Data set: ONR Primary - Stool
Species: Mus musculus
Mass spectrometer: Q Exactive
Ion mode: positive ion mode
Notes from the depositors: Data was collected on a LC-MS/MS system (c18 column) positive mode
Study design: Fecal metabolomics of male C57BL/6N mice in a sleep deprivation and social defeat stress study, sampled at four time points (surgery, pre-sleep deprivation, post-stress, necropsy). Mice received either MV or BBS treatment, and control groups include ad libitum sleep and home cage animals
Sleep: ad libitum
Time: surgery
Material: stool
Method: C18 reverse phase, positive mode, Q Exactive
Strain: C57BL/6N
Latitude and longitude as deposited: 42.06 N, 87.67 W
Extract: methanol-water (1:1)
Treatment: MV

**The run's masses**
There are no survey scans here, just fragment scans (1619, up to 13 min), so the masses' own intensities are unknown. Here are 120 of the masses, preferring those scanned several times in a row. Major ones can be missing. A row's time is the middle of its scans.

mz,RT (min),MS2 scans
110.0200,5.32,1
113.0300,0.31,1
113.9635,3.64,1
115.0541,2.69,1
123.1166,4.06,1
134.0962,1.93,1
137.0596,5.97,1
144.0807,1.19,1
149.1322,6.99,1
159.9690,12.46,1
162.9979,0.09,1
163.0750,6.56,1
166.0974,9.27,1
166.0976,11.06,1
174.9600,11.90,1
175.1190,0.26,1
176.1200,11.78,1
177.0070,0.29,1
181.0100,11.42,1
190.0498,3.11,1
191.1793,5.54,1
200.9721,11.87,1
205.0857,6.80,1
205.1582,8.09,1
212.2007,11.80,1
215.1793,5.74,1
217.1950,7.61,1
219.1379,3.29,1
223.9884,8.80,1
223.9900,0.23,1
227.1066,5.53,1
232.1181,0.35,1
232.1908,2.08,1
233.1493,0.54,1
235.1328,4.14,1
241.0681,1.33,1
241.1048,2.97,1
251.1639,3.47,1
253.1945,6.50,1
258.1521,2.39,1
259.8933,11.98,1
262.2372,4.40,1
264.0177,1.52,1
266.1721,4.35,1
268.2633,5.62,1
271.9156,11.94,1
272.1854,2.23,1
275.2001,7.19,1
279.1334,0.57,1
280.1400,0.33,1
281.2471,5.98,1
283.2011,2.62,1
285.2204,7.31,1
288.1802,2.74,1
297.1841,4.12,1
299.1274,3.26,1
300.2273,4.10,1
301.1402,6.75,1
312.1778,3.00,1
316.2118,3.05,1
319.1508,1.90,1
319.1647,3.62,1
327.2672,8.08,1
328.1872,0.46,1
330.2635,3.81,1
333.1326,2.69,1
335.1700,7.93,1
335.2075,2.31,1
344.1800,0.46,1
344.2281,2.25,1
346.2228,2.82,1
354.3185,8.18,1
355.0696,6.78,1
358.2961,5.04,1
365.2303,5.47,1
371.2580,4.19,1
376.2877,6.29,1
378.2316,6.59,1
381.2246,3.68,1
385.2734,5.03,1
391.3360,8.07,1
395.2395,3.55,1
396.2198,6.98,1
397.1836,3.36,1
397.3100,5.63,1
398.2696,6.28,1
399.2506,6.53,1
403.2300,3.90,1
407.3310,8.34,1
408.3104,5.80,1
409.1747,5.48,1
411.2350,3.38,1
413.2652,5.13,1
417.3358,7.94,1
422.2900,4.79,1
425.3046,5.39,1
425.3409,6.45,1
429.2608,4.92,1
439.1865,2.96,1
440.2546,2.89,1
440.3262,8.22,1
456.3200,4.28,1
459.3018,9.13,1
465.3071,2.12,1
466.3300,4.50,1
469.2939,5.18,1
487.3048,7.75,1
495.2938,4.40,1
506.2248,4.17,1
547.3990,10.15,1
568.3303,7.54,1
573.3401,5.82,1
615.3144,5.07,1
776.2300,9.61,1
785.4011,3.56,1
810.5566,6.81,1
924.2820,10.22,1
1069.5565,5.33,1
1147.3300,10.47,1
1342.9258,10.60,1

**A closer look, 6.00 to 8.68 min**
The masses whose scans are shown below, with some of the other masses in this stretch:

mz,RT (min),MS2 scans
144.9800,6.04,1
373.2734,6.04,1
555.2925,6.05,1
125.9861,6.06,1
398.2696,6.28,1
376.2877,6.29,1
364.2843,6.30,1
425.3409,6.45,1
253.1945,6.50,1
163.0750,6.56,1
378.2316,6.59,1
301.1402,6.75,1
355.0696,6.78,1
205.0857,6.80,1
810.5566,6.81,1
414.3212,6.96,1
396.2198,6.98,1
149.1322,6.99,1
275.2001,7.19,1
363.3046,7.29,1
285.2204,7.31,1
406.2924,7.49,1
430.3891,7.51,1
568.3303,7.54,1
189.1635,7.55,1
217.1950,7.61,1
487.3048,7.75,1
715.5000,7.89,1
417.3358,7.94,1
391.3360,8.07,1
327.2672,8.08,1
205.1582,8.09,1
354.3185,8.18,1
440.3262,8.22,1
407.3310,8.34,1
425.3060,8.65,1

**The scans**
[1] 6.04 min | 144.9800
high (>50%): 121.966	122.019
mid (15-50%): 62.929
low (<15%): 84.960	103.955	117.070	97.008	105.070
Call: Reads as inorganic or metal-containing ion.

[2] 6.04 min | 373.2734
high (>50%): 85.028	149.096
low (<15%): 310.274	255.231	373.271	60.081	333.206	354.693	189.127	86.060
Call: Ion formula probably C24H37O3+.
Ranked candidates for C24H36O3 [M+H]+:
C=C(CO)C(=O)OCCCc1ccc2c(c1)CCC(CCCCCCC)C2 10%
3-Ethoxyandrosta-3,5-dien-17beta-ol propanoate, CCOC1=CC2=CCC3C(CCC4(C)C(OC(=O)CC)CCC34)C2(C)CC1 9%
C=C(CO)C(=O)OCCCC1CCC(c2ccc(CCCCC)cc2)CC1 7%
other 74%
Assigned peaks:
373.271: C24H37O3+ precursor
255.231: C16H31O2+ loss of C8H6O
189.127: C13H17O+ loss of C11H20O2
149.096: C10H13O+
85.028: C4H5O2+

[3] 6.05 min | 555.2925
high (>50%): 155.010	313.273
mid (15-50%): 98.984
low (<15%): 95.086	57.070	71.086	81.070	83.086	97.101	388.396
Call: Probably LPI 16:0, C25H49O12P, as [M+H-H2O]+.
Assigned peaks:
313.273: C19H37O3+
155.010: C3H8O5P+
98.984: H4O4P+
97.101: C7H13+
95.086: C7H11+
83.086: C6H11+
81.070: C6H9+
71.086: C5H11+
57.070: C4H9+

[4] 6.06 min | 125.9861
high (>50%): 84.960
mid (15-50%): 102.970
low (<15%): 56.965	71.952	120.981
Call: Probably not a sample metabolite as such: calcium adduct ion, CaC3H4NO2+.

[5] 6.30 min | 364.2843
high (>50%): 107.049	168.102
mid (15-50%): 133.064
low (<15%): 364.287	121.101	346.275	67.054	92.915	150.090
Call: C22H38NO3+; most likely C22H37NO3 as [M+H]+. No structure assigned.
Ranked candidates for C22H37NO3 [M+H]+:
CCCCCCCCCCCCC(=O)NC(CO)Cc1ccc(O)cc1 (in silico) 23%
other 77%
Assigned peaks:
364.287: C22H38NO3+ precursor
346.275: C22H36NO2+ loss of H2O
168.102: C9H14NO2+ loss of C13H24O
150.090: C9H12NO+
133.064: C9H9O+
121.101: C9H13+
107.049: C7H7O+
67.054: C5H7+

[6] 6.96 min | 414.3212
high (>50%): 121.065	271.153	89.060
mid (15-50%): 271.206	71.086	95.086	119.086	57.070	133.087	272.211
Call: The ion is C23H44NO5+.
Ranked candidates for C23H40O5 [M+NH4]+:
nonoxynol 4, CCCCCCCCCc1ccc(OCCOCCOCCOCCO)cc1 20%
other 80%
Assigned peaks:
271.153: C14H23O5+ loss of C9H21N
121.065: C8H9O+
119.086: C9H11+
95.086: C7H11+
71.086: C5H11+
57.070: C4H9+

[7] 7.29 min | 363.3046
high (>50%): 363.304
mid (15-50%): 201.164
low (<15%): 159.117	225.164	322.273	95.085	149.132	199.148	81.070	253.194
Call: The ion is C27H39+. This ion alone may not settle the call.
Assigned peaks:
363.304: C27H39+ precursor
253.194: C19H25+ loss of C8H14
225.164: C17H21+ loss of C10H18
201.164: C15H21+ loss of C12H18
199.148: C15H19+ loss of C12H20
159.117: C12H15+
149.132: C11H17+
95.085: C7H11+
81.070: C6H9+

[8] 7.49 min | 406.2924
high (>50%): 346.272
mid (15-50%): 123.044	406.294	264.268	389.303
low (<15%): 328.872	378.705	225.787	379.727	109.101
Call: The ion is C22H41NNaO4+. This scan alone may not settle the call.
Assigned peaks:
406.294: C22H41NNaO4+ precursor
346.272: C20H37NNaO2+ loss of C2H4O2
264.268: C18H34N+ loss of C4H7NaO4
123.044: C7H7O2+
109.101: C8H13+

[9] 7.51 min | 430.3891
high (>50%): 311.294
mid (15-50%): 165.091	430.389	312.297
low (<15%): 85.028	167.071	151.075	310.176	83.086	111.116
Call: The ion is C25H52NO4+. This scan alone may not settle the call.
Assigned peaks:
430.389: C25H52NO4+ precursor
311.294: C20H39O2+ loss of C5H13NO2
165.091: C10H13O2+
151.075: C9H11O2+
111.116: C8H15+
85.028: C4H5O2+
83.086: C6H11+

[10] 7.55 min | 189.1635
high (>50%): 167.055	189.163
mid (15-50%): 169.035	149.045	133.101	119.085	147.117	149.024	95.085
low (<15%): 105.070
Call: The ion is C14H21+. Some main peaks are unassigned, so the spectrum may be mixed.

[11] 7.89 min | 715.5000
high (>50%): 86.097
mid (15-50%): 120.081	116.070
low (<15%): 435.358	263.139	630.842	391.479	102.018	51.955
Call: C40H67N4O7+; most likely C40H66N4O7 as [M+H]+. No structure assigned. Class: Polypeptides.
Assigned peaks:
435.358: C26H47N2O3+
263.139: C14H19N2O3+
120.081: C8H10N+
116.070: C5H10NO2+
102.018: C3H4NO3+
86.097: C5H12N+

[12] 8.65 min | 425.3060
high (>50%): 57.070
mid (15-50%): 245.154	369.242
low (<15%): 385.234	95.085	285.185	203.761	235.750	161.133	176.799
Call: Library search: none. Candidate ion formulas, none certain: C28H41O3+ 0.34. Small ions: 161.133 C12H17+, 95.085 C7H11+, 57.070 C4H9+.

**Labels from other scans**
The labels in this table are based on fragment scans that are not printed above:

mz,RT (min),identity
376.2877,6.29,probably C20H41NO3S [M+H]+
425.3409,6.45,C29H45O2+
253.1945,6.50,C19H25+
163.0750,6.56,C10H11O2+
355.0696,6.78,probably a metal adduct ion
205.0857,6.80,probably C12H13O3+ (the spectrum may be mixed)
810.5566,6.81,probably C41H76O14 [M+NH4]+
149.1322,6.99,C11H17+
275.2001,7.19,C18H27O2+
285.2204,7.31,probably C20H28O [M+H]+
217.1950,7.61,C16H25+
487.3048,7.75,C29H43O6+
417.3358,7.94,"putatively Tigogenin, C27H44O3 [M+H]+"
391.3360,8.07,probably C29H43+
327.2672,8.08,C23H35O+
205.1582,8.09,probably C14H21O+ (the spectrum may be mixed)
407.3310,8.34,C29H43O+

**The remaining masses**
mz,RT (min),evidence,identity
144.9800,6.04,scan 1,probably an inorganic or metal-containing ion
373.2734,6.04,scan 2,tentatively C24H37O3+
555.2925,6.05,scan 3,"likely LPI 16:0, C25H49O12P [M+H-H2O]+"
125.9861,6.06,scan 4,probably a calcium adduct ion
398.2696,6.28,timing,probably [M+Na]+ of the molecule that gives 376.2877 (C20H41NO3S)
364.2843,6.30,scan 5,probably C22H37NO3 [M+H]+
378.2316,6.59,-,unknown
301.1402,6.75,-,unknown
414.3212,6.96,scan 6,C23H44NO5+
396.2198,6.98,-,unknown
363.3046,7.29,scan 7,probably C27H39+
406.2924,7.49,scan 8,probably C22H41NNaO4+
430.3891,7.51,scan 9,probably C25H52NO4+
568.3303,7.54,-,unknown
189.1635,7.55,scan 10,probably C14H21+ (the spectrum may be mixed)
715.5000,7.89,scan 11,probably C40H66N4O7 [M+H]+
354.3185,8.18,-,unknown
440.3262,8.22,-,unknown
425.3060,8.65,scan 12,unknown

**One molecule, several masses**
- At 6.29 min, 2 masses probably come from one molecule, C20H41NO3S: 376.2877 [M+H]+ and 398.2696 [M+Na]+.